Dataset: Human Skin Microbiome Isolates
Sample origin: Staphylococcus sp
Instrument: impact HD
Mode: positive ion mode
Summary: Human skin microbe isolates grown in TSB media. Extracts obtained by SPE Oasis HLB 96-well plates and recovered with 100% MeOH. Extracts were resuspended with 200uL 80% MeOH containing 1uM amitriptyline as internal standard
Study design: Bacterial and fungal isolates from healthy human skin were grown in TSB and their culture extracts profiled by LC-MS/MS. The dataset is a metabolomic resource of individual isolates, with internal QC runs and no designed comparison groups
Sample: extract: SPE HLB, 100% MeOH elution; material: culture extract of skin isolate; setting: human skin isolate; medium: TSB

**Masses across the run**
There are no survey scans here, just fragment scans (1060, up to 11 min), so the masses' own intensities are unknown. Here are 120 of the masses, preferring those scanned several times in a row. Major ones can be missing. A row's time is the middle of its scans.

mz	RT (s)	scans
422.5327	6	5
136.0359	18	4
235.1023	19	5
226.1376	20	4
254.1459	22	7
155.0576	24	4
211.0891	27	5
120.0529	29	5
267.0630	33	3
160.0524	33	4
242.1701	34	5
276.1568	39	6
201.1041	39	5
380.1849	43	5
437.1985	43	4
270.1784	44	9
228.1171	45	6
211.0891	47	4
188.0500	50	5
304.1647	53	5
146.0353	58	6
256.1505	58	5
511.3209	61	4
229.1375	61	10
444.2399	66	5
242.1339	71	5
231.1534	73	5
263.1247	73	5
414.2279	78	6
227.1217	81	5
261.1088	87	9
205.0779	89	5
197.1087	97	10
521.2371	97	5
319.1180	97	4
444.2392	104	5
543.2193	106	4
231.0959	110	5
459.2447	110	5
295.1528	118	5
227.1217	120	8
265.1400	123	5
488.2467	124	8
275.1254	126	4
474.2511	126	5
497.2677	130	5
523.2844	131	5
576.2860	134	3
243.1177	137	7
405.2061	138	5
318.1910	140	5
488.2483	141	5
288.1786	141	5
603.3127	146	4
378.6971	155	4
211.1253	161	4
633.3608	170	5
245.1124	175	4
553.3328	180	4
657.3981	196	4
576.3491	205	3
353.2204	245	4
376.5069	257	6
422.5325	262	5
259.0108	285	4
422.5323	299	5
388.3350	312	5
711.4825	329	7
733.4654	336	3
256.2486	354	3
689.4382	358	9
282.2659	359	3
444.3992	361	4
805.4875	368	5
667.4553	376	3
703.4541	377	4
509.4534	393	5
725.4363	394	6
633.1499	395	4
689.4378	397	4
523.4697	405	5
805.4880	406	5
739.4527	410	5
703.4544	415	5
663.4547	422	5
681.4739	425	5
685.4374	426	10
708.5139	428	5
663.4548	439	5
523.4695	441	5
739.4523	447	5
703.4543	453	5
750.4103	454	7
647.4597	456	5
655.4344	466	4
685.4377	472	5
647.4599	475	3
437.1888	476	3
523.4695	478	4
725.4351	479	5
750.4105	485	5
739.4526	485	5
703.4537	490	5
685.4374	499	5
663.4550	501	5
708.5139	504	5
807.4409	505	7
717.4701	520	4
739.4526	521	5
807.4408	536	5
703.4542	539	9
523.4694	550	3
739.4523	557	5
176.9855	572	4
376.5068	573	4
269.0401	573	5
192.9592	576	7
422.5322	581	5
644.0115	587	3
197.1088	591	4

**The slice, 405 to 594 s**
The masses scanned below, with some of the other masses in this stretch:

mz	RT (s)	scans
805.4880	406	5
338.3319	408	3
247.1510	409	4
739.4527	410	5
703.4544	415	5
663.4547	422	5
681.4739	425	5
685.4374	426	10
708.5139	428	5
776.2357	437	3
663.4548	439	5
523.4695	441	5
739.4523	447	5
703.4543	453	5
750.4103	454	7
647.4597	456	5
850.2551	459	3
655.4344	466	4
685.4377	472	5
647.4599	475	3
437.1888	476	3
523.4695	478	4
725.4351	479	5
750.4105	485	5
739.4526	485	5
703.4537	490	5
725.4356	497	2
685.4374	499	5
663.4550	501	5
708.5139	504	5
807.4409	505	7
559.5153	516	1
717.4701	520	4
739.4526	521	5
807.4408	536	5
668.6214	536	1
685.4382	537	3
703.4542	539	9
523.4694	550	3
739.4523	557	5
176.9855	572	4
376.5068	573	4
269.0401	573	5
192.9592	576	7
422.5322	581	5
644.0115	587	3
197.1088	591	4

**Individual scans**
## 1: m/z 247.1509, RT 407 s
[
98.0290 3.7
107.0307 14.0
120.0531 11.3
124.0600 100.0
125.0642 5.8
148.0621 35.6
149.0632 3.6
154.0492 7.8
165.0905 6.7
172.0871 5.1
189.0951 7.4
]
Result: No confident formula. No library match.

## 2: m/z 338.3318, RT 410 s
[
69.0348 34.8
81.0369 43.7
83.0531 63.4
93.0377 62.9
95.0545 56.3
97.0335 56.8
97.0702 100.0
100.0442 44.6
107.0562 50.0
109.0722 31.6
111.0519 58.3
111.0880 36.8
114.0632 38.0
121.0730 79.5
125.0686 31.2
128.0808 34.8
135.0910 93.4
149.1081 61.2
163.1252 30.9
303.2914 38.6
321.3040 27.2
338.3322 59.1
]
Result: Precursor loses NH3 to 321.3040. No confident formula. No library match.

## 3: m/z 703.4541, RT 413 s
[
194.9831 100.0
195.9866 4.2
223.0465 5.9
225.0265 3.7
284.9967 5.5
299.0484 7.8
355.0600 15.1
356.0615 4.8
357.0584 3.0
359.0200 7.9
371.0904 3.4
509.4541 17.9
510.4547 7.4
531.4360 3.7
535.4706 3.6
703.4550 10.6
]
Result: Tentative composition C35H69NaO10P+. Another ion of the same compound would help confirm this.

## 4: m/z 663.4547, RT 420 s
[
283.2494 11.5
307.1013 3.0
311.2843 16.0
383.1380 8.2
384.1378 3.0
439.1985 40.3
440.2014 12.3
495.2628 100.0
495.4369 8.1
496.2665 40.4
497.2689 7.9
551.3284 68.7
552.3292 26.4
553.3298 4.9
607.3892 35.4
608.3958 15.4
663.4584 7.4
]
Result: C42H63O4P, seen as [M+H]+. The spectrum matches Tris(2,4-di-tert-butylphenyl)phosphate, c1(C(C)(C)C)ccc(OP(=O)(Oc2ccc(C(C)(C)C)cc2C(C)(C)C)Oc2ccc(C(C)(C)C)cc2C(C)(C)C)c(C(C)(C)C)c1 (MSI level 2). Compound class: Organic acids and derivatives / Organic phosphoric acids and derivatives.
Peak formulas, by exact mass: 551.3284 C34H48O4P+; 607.3892 C38H56O4P+; 663.4584 C42H64O4P+ precursor

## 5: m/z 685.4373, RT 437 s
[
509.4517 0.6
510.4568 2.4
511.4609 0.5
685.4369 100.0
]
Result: This mass peaks at the same time as that of scan 4, and the two masses fit one molecule, C42H63O4P, as [M+H]+ there and [M+Na]+ here. Going by this scan only: Tentative composition C37H67O7P2+. This scan alone may not settle the call. Confidence 0.87.

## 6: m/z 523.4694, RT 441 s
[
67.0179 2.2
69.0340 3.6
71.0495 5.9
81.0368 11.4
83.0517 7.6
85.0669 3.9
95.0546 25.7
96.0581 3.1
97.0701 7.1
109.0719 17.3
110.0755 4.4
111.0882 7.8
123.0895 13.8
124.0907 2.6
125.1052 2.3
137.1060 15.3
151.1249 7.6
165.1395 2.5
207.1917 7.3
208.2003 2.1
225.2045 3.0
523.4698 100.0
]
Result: By mass alone: 71.0495 C4H7O+, 69.0340 C4H5O+, 67.0179 C4H3O+. No confident formula. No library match.

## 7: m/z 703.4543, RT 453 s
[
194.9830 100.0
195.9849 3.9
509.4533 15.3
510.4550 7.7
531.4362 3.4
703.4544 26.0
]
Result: Tentative composition C35H69NaO10P+. Another ion of the same compound would help confirm this.

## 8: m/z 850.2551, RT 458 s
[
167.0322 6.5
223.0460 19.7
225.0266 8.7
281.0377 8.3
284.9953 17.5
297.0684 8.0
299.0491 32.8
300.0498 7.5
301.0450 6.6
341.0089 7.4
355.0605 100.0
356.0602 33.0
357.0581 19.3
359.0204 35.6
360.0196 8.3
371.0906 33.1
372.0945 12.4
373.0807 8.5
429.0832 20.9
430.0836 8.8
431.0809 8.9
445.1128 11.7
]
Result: Tentative composition C42H44NO18+. Another ion of the same compound would help confirm this. Confidence 0.73.
Peak formulas, by exact mass: 284.9953 C6H7NO12+•; 356.0602 C14H14NO10+; 360.0196 C12H10NO12+; 371.0906 C23H15O5+; 429.0832 C24H15NO7+•; 431.0809 C17H19O13+; 445.1128 C22H21O10+

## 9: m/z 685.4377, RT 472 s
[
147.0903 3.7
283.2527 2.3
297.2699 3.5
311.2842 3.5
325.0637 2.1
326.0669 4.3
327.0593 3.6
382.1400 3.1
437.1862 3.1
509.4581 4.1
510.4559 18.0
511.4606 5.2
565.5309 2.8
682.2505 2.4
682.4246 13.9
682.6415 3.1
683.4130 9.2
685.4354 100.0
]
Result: Ion formula C42H63NaO4P+; adduct and structure open. Another ion of the same compound would help confirm this.

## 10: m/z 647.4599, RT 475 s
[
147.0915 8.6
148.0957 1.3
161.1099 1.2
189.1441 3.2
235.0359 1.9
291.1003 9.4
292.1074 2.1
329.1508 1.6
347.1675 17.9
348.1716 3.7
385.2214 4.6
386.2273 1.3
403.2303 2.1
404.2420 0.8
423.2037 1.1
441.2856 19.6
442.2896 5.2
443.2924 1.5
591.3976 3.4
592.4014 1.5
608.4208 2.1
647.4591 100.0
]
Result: Precursor loses C4H8 to 591.3976. By mass alone: 147.0915 C9H11N2+. No confident formula. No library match.

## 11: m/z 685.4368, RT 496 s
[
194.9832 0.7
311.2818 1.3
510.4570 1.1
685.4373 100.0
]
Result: Ion formula C42H63NaO4P+; adduct and structure open. Another ion of the same compound would help confirm this.

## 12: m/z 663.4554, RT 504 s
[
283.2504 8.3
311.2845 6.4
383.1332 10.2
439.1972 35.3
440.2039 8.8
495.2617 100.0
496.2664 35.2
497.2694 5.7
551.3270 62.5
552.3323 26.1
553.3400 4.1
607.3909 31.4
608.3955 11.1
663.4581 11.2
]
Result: Ion formula C42H64O4P+; adduct and structure open. This scan alone may not settle the call.

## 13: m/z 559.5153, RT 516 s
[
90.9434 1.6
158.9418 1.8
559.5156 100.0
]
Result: Likely inorganic or metal-containing ion. This scan alone may not settle the call. Confidence 0.78.

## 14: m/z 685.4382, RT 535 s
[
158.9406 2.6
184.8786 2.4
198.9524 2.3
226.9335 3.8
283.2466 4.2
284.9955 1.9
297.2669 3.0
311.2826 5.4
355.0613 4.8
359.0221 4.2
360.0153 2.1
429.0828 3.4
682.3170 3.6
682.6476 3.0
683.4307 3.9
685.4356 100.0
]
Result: Tentative composition C42H63NaO4P+. Another ion of the same compound would help confirm this.

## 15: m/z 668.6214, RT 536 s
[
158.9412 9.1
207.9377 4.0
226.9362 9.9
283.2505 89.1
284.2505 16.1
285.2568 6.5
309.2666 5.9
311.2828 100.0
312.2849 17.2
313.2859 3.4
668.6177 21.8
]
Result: Formula candidates: C41H82NO5+, score 0.52. Top candidate: [M+NH4]+ of C41H78O5. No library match.

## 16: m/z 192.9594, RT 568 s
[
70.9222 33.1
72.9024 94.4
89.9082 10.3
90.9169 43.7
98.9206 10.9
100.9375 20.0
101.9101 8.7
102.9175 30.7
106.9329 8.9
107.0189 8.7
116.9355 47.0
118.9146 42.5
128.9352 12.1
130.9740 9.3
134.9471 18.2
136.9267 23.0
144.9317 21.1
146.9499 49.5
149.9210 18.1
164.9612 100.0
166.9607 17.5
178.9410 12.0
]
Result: Likely inorganic or metal-containing ion. Confidence 0.80.

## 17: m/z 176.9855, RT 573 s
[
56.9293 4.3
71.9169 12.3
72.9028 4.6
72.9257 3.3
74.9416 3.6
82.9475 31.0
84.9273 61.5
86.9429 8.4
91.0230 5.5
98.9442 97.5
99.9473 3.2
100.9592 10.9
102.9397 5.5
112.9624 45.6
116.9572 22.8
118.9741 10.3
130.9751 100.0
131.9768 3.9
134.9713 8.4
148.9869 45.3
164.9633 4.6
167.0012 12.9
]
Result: Likely inorganic or metal-containing ion. Confidence 0.80.

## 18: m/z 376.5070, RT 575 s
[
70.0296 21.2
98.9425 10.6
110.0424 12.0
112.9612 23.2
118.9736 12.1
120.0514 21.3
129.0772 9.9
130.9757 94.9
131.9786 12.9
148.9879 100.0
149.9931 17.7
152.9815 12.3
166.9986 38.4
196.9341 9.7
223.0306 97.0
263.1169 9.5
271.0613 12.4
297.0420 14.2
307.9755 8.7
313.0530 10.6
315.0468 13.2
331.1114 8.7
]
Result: Likely inorganic or metal-containing ion. This scan alone may not settle the call. Confidence 0.78.

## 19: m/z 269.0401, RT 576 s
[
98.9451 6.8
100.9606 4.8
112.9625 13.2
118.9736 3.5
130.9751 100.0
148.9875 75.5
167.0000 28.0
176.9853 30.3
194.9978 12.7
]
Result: Likely inorganic or metal-containing ion. Confidence 0.80.

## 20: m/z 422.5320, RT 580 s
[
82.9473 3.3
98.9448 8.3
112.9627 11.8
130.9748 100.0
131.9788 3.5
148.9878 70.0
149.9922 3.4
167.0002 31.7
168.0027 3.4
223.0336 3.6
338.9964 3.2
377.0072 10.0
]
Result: Likely inorganic or metal-containing ion. Confidence 0.80.

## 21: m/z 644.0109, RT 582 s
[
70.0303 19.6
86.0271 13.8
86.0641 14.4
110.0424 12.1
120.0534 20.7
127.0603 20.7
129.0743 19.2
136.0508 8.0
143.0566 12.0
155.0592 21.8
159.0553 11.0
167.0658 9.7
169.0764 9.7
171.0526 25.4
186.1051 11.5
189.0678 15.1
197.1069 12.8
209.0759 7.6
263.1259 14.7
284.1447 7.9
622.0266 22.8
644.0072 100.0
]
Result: Likely inorganic or metal-containing ion. This scan alone may not settle the call. Confidence 0.78.

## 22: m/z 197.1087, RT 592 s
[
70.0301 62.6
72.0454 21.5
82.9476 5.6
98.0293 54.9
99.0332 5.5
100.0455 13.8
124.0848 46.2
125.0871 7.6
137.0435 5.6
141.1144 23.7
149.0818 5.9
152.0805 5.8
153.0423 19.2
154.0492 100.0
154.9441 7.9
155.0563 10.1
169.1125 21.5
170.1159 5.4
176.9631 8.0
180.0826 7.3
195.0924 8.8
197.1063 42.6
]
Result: Precursor loses CO to 169.1125. No confident formula. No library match.

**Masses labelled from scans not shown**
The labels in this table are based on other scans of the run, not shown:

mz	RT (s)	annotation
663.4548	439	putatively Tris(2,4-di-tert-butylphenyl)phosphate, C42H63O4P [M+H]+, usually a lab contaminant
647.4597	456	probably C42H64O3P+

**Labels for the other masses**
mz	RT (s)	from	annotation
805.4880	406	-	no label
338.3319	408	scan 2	no label
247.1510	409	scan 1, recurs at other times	no label (perhaps background, or a peak's tail)
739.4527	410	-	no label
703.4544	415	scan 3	tentatively C35H69NaO10P+
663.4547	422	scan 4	putatively Tris(2,4-di-tert-butylphenyl)phosphate, C42H63O4P [M+H]+, usually a lab contaminant
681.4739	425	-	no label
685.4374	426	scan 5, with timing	tentatively C37H67O7P2+, though it may just be [M+Na]+ of the molecule that gives 663.4547 (putatively Tris(2,4-di-tert-butylphenyl)phosphate), usually a lab contaminant
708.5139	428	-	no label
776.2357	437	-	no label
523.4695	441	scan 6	no label
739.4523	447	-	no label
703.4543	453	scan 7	tentatively C35H69NaO10P+
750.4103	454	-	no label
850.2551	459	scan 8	tentatively C42H44NO18+
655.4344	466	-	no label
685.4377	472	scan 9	probably C42H63NaO4P+
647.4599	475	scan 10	no label
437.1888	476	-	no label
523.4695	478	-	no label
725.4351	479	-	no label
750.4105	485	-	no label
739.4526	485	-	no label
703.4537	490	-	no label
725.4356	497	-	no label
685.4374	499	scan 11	probably C42H63NaO4P+
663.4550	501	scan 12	probably C42H64O4P+
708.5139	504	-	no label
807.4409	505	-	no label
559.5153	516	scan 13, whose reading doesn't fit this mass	no label
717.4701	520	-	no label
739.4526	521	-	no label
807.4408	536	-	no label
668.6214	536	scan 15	no label
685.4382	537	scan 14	tentatively C42H63NaO4P+
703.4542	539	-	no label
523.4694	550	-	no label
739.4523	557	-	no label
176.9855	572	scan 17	probably an inorganic or metal-containing ion
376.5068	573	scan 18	probably an inorganic or metal-containing ion
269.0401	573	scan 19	probably an inorganic or metal-containing ion
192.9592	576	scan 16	probably an inorganic or metal-containing ion
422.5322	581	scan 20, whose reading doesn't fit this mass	no label
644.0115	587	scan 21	probably an inorganic or metal-containing ion
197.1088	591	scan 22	no label